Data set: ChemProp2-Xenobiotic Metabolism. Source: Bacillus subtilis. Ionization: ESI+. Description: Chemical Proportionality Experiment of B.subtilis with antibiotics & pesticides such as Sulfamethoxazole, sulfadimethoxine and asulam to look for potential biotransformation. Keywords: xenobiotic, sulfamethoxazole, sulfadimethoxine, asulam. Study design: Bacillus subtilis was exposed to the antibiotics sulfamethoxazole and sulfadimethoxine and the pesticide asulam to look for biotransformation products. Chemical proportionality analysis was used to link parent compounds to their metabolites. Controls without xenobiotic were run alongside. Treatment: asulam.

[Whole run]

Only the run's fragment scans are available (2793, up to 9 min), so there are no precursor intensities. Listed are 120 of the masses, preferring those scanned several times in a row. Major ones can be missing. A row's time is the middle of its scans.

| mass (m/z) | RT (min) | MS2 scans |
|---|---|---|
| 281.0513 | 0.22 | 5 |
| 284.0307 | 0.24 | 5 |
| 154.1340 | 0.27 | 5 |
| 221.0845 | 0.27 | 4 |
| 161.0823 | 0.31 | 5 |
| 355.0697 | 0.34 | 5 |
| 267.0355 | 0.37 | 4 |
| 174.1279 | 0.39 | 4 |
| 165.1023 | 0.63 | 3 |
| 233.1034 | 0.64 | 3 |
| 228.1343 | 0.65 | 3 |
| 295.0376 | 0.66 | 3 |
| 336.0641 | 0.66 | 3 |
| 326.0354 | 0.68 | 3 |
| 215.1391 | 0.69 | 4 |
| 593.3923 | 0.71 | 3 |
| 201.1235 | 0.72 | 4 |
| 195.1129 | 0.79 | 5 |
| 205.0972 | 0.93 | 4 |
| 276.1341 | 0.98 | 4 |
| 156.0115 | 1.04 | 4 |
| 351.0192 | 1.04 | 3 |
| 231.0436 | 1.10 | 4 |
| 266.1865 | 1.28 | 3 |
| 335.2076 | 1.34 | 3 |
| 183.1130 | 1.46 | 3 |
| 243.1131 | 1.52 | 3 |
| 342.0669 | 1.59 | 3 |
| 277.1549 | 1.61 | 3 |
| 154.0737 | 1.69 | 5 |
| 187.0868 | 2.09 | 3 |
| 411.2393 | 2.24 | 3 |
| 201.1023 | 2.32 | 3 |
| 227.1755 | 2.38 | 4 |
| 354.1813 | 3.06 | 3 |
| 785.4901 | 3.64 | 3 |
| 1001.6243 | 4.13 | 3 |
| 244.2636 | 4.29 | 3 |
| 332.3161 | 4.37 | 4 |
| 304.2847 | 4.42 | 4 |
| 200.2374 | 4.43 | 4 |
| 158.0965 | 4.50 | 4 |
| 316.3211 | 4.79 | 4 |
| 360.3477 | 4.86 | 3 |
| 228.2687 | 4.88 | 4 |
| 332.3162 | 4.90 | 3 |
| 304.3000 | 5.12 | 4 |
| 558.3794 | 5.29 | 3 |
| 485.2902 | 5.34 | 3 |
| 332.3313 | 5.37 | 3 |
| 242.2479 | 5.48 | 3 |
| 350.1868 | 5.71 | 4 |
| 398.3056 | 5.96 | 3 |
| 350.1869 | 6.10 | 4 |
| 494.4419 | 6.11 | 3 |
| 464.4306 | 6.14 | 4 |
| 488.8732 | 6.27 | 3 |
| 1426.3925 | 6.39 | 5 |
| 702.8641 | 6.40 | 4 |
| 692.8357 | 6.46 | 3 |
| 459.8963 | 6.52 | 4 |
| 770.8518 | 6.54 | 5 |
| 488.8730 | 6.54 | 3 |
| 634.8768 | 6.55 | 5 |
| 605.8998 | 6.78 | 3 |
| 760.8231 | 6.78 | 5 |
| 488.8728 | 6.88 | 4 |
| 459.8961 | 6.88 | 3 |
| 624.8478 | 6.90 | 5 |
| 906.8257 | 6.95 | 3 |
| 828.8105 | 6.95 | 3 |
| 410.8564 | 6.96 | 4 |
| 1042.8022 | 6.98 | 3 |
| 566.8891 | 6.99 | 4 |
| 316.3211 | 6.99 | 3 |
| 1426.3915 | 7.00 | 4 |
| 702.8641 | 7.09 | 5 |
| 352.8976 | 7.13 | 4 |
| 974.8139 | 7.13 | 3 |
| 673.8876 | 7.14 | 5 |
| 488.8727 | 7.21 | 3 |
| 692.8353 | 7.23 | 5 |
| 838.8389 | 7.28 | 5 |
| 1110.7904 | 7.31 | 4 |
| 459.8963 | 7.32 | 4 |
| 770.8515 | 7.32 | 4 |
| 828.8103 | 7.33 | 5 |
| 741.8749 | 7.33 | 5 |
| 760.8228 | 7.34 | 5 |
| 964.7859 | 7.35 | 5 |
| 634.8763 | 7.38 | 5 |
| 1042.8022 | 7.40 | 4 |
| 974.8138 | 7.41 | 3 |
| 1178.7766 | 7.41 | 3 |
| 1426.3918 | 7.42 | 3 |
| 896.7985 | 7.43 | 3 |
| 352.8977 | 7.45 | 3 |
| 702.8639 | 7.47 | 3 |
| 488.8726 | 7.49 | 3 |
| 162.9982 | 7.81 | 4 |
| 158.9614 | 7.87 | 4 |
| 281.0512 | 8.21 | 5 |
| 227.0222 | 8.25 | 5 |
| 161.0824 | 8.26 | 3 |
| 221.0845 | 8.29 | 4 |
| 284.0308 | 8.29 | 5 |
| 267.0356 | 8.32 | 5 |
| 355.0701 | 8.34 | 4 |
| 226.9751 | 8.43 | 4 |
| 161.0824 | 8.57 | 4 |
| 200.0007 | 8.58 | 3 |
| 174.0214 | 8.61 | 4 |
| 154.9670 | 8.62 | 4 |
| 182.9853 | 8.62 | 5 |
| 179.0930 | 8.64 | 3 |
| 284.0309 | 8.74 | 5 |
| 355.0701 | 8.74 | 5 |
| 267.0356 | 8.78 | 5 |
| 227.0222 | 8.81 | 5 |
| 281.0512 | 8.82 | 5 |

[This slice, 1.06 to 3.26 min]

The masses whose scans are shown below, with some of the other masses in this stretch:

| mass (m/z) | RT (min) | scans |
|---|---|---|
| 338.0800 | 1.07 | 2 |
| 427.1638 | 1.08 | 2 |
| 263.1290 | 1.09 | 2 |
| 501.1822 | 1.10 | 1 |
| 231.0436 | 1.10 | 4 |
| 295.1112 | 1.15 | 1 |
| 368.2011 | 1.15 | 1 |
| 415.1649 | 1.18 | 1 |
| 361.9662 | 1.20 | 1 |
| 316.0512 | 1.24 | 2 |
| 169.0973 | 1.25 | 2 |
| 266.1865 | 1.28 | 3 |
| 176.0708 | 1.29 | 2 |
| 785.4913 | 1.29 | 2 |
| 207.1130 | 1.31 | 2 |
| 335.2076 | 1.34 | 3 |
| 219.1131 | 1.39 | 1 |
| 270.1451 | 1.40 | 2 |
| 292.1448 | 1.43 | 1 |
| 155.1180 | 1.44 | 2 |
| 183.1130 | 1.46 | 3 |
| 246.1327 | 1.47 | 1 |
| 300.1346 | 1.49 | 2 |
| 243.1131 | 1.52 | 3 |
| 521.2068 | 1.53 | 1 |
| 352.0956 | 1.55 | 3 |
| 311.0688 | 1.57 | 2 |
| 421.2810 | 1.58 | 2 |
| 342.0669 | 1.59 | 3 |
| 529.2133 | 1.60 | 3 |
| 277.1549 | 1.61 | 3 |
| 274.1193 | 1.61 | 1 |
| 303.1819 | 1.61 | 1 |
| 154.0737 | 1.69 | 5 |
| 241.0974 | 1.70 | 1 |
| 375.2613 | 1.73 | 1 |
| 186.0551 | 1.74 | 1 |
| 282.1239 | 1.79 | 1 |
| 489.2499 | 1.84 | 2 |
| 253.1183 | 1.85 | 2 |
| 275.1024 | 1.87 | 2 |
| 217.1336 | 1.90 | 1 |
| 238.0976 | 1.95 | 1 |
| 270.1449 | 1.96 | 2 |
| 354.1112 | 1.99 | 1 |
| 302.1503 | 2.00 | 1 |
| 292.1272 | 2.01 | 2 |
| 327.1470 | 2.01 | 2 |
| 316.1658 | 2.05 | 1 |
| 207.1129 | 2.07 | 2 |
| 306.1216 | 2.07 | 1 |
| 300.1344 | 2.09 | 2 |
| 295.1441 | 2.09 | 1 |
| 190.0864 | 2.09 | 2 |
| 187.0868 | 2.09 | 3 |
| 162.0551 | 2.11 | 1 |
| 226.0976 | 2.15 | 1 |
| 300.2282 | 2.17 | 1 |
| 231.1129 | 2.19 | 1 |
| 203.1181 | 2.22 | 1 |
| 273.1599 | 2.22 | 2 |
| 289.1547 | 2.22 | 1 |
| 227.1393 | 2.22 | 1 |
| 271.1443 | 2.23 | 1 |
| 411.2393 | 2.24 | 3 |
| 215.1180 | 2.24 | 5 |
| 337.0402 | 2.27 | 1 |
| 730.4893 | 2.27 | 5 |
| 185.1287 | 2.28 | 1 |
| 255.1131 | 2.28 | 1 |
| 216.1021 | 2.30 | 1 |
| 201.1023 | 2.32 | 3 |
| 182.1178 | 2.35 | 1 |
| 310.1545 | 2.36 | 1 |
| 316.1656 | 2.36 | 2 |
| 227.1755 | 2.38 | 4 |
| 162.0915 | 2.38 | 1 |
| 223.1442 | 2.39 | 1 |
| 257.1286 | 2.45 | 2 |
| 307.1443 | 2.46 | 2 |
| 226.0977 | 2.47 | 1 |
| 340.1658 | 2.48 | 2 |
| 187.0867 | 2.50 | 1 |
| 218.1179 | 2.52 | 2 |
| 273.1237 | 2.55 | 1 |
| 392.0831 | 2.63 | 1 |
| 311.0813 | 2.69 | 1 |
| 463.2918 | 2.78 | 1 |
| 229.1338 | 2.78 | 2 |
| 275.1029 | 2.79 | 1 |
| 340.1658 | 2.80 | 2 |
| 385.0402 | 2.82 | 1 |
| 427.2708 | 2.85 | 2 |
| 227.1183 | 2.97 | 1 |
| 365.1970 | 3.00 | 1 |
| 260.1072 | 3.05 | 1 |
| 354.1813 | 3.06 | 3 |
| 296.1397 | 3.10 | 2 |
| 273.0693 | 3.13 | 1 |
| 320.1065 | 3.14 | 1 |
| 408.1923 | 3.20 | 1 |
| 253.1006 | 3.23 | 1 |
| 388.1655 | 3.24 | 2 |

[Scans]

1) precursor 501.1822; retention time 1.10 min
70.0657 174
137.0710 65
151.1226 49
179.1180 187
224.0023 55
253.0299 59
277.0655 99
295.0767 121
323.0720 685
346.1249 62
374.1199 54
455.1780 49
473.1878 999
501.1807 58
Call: Precursor loses CO to 473.1878. Small ions: 137.0710 C7H9N2O+, 70.0657 C4H8N+. Possible markers: 70.0657 (proline immonium). Ranked ion formulas (unconfirmed): C29H26FN2O5+, score 0.45. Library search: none.

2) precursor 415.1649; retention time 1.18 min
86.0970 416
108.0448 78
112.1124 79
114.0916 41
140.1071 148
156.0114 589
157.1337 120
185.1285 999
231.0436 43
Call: Ion C17H27N4O6S+, likely [M+H]+ of C17H26N4O6S; structure open. Confidence 0.89.

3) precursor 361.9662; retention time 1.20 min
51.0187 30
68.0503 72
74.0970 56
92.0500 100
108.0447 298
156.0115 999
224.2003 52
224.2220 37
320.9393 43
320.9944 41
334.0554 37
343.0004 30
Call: Small ions: 108.0447 C6H6NO+, 92.0500 C6H6N+, 74.0970 C4H12N+. No formula scored well. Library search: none.

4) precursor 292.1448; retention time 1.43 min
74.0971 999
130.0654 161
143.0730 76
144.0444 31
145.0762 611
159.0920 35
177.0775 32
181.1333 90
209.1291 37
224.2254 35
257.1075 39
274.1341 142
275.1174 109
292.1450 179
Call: Precursor loses NH3 to 275.1174, H2O to 274.1341. Composition C18H18N3O+; not identified further.

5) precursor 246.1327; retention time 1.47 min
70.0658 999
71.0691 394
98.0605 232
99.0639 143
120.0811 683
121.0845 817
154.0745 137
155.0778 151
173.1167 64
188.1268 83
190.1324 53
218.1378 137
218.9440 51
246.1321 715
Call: Precursor loses CO to 218.1378. Small ions: 120.0811 C8H10N+, 98.0605 C5H8NO+. Possible markers: 120.0811 (phenylalanine immonium). No formula scored well. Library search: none.

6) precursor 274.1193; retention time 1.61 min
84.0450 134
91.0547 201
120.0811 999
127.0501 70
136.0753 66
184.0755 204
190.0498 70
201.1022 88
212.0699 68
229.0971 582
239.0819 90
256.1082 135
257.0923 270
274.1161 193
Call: Precursor loses NH3 to 257.0923, H2O to 256.1082, CH3NO to 229.0971. Small ions: 127.0501 C5H7N2O2+, 120.0811 C8H10N+, 91.0547 C7H7+. Possible markers: 120.0811 (phenylalanine immonium), 91.0547 (benzyl or tropylium). Ranked ion formulas (unconfirmed): C14H16N3O3+, score 0.87. If right, neutral C14H15N3O3, [M+H]+. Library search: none.

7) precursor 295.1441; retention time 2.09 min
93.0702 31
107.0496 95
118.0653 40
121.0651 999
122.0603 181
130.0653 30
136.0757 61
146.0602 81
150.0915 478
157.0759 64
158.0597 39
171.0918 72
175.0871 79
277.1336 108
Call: Ion C18H19N2O2+, likely [M+H]+ of C18H18N2O2; structure open. Confidence 0.94.
Ranked candidates for C18H18N2O2 [M+H]+: O=C(CNCCc1ccc(O)cc1)c1c[nH]c2ccccc12 (in silico) (22%); none of these (78%)

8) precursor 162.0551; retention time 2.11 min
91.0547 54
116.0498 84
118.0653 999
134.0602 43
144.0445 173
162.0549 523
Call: Putatively Indole-3-carboxylic acid (C9H7NO2, [M+H]+): O=C(O)c1c[nH]c2ccccc12

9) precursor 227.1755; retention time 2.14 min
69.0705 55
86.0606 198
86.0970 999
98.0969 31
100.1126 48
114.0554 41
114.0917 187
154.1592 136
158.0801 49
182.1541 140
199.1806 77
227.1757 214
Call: Composition C12H23N2O2+; not identified further. Confidence 1.00. Class: Carboxylic acids and derivatives.

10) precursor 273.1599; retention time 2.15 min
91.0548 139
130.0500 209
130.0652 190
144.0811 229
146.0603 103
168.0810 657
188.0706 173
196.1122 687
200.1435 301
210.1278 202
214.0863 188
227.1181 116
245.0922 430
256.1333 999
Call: Ion C16H21N2O2+, likely [M+H]+ of C16H20N2O2; structure open. Confidence 0.88.

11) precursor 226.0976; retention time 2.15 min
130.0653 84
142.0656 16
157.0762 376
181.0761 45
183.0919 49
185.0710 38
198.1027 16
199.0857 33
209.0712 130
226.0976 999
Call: Ion C13H12N3O+, likely [M+H]+ of C13H11N3O; structure open. Confidence 0.99.
Ranked candidates for C13H11N3O [M+H]+: 5-[(Z)-indol-3-ylidenemethyl]-2-methyl-1H-imidazol-4-ol, Cc1nc(O)c(C=C2C=Nc3ccccc32)[nH]1 (48%); 5-(indol-2-ylidenemethyl)-2-methyl-1H-imidazol-4-ol, Cc1nc(O)c(C=C2C=c3ccccc3=N2)[nH]1 (17%); none of these (35%)

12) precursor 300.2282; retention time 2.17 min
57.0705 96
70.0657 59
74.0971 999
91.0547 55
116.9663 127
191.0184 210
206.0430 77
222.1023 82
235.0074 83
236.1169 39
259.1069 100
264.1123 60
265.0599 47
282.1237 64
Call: Small ions: 91.0547 C7H7+, 74.0971 C4H12N+, 70.0657 C4H8N+, 57.0705 C4H9+. Ranked ion formulas (unconfirmed): C15H30N3O3+, score 0.14. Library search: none.

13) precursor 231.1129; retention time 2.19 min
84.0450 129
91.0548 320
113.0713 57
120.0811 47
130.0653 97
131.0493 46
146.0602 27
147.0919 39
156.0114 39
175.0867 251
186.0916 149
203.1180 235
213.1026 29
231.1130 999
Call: Composition C13H15N2O2+; not identified further. Confidence 0.99.

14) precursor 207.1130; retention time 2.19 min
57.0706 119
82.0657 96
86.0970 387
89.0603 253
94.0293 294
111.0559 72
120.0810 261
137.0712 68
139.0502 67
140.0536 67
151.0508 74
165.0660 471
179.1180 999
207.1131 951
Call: Composition C11H15N2O2+; not identified further. Confidence 0.99.
Ranked candidates for C11H14N2O2 [M+H]+: CC(C)CC1NC(=O)c2cccn2C1=O (25%); CCC(C)C1NC(=O)c2cccn2C1=O (in silico) (3%); none of these (72%)

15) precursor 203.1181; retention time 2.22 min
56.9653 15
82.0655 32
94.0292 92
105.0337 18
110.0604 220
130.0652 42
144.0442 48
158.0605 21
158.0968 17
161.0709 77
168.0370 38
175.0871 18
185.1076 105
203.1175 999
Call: Composition C12H15N2O+; not identified further. Confidence 0.99.

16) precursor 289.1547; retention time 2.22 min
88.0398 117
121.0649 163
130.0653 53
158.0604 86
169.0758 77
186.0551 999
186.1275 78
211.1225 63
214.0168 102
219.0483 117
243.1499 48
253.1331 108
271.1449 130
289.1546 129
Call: Ion C16H21N2O3+, likely [M+H]+ of C16H20N2O3; structure open. Confidence 0.93.

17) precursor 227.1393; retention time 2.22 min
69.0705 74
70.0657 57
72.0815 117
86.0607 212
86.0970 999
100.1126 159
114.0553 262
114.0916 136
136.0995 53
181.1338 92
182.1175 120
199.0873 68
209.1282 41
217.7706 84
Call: Ion C11H19N2O3+, likely [M+H]+ of C11H18N2O3; structure open. Confidence 0.82. Class: Carboxylic acids and derivatives.
Ranked candidates for C11H18N2O3 [M+H]+: cyclo(L-Leu-L-4-Hyp), CC(C)CC1NC(=O)C2CC(O)CN2C1=O (15%); CC(C)CC1NC(=O)C2C(O)CCN2C1=O (11%); CCC(C)C1NC(=O)C2CC(O)CN2C1=O (6%); CCC(C)C1NC(=O)C2C(O)CCN2C1=O (4%); CC(C)CC1N=C(O)C2CCC(O)N2C1=O (3%); none of these (61%)

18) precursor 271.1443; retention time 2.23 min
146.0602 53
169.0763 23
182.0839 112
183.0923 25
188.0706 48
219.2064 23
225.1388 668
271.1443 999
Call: Elutes with scan 16, and together they fit one molecule, C16H20N2O3, as [M+H]+ there and [M+H-H2O]+ here. The ion is then C16H19N2O2+.

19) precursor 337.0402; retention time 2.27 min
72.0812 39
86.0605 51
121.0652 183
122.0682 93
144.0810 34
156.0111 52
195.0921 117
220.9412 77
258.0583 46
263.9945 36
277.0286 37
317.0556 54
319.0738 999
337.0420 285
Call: Small ions: 121.0652 C8H9O+, 86.0605 C4H8NO+. No formula scored well. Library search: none.

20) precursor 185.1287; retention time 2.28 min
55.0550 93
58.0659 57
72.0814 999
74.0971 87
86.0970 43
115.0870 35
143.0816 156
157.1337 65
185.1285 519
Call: Ion C9H17N2O2+, likely [M+H]+ of C9H16N2O2; structure open. Confidence 0.99.
Ranked candidates for C9H16N2O2 [M+H]+: 5-propan-2-yl-3-propylimidazolidine-2,4-dione, CCCN1C(=O)NC(C(C)C)C1=O (14%); none of these (86%)

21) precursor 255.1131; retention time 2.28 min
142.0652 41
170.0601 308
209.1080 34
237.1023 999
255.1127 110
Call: Ion C15H15N2O2+, likely [M+H]+ of C15H14N2O2; structure open. Confidence 0.86.

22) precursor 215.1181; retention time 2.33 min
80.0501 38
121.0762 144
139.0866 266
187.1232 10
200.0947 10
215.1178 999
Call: Composition C13H15N2O+; not identified further. Possibly formed in the source. Confidence 1.00.

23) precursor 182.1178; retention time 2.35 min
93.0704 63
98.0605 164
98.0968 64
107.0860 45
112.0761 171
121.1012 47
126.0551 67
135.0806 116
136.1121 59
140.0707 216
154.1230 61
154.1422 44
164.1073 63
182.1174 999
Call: Composition C10H16NO2+; not identified further. Confidence 0.99.

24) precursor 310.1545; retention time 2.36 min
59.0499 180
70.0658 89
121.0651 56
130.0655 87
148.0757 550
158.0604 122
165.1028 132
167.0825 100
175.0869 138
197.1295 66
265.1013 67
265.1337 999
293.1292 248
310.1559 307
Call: Precursor loses NH3 to 293.1292, CH3NO to 265.1337. Small ions: 165.1028 C9H13N2O+, 148.0757 C9H10NO+, 130.0655 C9H8N+, 121.0651 C8H9O+. Ranked ion formulas (unconfirmed): C18H20N3O2+, score 0.68. If right, neutral C18H19N3O2, [M+H]+. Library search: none.

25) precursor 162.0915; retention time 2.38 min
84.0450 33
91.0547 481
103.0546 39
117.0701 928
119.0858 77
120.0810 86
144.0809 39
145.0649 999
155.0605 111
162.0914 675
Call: Composition C10H12NO+; not identified further. Confidence 0.99.

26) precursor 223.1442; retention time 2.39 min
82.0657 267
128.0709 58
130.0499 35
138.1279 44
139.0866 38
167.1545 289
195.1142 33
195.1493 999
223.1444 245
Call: Composition C12H19N2O2+; not identified further. Confidence 1.00.

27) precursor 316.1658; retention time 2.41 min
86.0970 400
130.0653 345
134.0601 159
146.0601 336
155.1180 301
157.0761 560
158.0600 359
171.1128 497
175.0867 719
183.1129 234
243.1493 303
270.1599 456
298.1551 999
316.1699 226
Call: [M+H]+ of C17H21N3O3; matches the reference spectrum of CC(C)CC1NC(=O)C2CC3(O)c4ccccc4NC3N2C1=O. A positional isomer or stereoisomer could give the same spectrum.

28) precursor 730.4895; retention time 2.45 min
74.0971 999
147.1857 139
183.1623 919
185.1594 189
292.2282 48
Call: Small ions: 74.0971 C4H12N+. Ranked ion formulas (unconfirmed): C42H68NO9+, score 0.63. If right, neutral C42H67NO9, [M+H]+. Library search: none.

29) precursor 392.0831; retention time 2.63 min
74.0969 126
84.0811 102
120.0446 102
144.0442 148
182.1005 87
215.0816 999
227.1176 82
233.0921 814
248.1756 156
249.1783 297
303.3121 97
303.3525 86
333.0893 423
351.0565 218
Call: Small ions: 84.0811 C5H10N+, 74.0969 C4H12N+. No formula scored well. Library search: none.

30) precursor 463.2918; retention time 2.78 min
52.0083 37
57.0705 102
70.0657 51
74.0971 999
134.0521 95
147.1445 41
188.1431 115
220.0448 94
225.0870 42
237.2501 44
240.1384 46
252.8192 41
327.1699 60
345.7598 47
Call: Small ions: 74.0971 C4H12N+, 70.0657 C4H8N+. No formula scored well. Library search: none.

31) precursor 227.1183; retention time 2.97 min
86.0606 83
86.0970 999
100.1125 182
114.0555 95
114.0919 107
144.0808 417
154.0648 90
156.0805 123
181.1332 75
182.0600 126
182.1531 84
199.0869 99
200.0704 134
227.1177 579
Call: Precursor loses C2H7N to 182.0600. Tentative composition C14H15N2O+.

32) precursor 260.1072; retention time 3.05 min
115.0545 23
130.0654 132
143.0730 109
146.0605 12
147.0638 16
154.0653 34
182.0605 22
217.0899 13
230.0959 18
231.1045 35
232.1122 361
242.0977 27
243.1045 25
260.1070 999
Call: Ion C18H14NO+, likely [M+H]+ of C18H13NO; structure open. Confidence 0.95.

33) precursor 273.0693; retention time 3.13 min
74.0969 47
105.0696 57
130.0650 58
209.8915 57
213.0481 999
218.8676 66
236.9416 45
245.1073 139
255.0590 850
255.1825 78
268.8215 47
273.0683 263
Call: Ion C14H13N2O2S+, likely [M+H]+ of C14H12N2O2S; structure open. Confidence 0.94.

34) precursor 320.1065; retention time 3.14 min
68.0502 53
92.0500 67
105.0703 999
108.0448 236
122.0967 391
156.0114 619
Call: Ion C15H18N3O3S+, likely [M+H]+ of C15H17N3O3S; structure open. Confidence 1.00.
Ranked candidates for C15H17N3O3S [M+H]+: Nc1ccc(S(=O)(=O)NC(=O)NCCc2ccccc2)cc1 (in silico) (23%); none of these (77%)

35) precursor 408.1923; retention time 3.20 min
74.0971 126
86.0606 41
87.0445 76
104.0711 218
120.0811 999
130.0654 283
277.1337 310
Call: Ion C23H26N3O4+, likely [M+H]+ of C23H25N3O4; structure open. Confidence 0.96.
Ranked candidates for C23H25N3O4 [M+H]+: O=C(O)CCCNC(=O)C(Cc1ccccc1)NC(=O)Cc1c[nH]c2ccccc12 (in silico) (21%); none of these (79%)

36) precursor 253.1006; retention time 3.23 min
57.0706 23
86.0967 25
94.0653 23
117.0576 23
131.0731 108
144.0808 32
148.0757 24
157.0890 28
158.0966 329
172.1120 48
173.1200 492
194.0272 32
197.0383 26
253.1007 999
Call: Ion C12H17N2O2S+, likely [M+H]+ of C12H16N2O2S; structure open. Confidence 0.95.

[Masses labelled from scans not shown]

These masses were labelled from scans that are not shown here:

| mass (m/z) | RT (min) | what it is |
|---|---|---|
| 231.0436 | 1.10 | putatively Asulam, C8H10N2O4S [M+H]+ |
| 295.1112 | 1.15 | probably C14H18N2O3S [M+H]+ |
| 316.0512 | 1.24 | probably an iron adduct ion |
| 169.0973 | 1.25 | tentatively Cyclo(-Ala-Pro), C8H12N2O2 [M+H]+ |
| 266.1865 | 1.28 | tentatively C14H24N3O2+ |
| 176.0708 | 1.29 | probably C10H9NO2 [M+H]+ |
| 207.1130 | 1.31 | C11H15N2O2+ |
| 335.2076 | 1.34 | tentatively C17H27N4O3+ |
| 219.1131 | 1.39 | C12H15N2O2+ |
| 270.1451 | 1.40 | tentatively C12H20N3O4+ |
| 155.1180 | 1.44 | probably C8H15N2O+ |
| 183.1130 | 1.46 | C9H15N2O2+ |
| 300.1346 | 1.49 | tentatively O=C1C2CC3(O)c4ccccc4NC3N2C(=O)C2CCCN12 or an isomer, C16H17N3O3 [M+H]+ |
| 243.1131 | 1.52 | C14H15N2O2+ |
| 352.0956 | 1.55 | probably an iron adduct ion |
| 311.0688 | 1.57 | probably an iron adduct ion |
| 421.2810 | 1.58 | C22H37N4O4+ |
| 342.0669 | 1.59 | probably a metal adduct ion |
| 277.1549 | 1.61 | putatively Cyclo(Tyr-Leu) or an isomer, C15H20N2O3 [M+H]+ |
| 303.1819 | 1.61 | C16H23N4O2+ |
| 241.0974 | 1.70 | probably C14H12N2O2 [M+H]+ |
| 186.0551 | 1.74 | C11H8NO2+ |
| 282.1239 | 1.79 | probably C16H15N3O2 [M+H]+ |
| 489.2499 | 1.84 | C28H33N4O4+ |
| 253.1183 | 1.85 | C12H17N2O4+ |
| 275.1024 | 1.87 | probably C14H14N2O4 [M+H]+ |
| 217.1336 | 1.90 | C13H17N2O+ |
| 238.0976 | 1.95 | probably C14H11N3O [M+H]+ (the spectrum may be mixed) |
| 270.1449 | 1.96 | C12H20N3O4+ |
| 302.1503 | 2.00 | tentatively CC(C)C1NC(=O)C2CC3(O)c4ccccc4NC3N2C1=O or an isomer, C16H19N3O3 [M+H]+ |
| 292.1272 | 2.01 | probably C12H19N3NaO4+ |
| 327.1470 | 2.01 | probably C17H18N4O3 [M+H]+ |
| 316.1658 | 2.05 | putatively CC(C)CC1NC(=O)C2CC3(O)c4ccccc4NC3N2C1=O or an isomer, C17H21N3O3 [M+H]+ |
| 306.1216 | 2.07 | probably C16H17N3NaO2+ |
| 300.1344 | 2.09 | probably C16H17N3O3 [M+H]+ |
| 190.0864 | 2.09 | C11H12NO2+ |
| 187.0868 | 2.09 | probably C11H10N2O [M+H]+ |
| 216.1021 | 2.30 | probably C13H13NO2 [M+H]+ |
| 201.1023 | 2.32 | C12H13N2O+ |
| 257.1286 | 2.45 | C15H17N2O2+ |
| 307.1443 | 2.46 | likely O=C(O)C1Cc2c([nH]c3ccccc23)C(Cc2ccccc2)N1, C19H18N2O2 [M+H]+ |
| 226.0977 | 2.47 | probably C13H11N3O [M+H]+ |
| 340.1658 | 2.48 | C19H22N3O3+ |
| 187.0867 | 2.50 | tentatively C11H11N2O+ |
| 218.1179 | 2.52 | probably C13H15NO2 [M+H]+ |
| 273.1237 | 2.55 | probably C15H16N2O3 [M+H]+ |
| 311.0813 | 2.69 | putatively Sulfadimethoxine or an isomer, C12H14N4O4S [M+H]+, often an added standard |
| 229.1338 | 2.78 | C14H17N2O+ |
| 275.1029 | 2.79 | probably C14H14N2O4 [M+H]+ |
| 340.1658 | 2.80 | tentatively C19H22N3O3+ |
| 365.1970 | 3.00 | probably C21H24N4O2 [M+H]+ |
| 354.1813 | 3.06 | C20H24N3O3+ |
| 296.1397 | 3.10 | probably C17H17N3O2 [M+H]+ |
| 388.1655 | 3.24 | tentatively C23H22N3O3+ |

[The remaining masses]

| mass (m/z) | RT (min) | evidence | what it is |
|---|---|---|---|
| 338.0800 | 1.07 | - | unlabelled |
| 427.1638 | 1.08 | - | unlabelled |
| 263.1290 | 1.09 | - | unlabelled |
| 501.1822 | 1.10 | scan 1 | unlabelled |
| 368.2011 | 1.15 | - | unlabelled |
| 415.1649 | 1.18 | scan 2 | probably C17H26N4O6S [M+H]+ |
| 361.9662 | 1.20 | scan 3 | unlabelled |
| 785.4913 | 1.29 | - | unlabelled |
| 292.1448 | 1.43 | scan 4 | probably C18H18N3O+ |
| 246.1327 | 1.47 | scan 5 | unlabelled |
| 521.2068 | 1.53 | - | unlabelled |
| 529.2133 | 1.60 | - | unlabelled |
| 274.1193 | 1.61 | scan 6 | unlabelled |
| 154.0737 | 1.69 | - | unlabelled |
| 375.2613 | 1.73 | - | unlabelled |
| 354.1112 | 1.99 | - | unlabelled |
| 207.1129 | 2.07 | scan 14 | C11H15N2O2+ |
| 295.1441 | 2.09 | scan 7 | probably C18H18N2O2 [M+H]+ |
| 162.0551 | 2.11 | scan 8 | putatively Indole-3-carboxylic acid, C9H7NO2 [M+H]+ |
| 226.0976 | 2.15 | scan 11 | probably C13H11N3O [M+H]+ |
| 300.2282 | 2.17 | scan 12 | unlabelled |
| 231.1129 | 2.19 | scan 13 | C13H15N2O2+ |
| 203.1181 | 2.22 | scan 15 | C12H15N2O+ |
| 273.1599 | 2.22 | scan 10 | probably C16H20N2O2 [M+H]+ |
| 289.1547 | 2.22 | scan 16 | probably C16H20N2O3 [M+H]+ |
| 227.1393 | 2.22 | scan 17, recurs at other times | probably C11H18N2O3 [M+H]+ (perhaps background, or a peak's tail) |
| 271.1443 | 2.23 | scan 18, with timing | probably [M+H-H2O]+ of the molecule that gives 289.1547 (C16H20N2O3) |
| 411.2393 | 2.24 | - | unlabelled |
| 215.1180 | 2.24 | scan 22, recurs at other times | C13H15N2O+ (perhaps background, or a peak's tail) |
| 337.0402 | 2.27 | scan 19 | unlabelled |
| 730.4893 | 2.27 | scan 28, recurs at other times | unlabelled (perhaps background, or a peak's tail) |
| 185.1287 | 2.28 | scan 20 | probably C9H16N2O2 [M+H]+ |
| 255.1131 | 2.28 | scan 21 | probably C15H14N2O2 [M+H]+ |
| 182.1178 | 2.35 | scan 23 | C10H16NO2+ |
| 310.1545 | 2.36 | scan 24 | unlabelled |
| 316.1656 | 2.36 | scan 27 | putatively CC(C)CC1NC(=O)C2CC3(O)c4ccccc4NC3N2C1=O or an isomer, C17H21N3O3 [M+H]+ |
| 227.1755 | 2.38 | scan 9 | C12H23N2O2+ |
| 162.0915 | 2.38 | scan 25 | C10H12NO+ |
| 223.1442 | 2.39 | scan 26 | C12H19N2O2+ |
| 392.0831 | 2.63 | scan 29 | unlabelled |
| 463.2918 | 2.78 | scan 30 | unlabelled |
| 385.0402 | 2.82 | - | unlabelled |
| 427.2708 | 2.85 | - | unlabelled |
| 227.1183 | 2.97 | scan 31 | tentatively C14H15N2O+ |
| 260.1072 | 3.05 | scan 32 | probably C18H13NO [M+H]+ |
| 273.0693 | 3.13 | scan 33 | probably C14H12N2O2S [M+H]+ |
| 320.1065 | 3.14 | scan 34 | probably C15H17N3O3S [M+H]+ |
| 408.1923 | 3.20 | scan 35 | probably C23H25N3O4 [M+H]+ |
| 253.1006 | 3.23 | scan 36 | probably C12H16N2O2S [M+H]+ |

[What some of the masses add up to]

- At 2.22 min, 2 masses probably come from one molecule, C16H20N2O3: 289.1547 [M+H]+ and 271.1443 [M+H-H2O]+.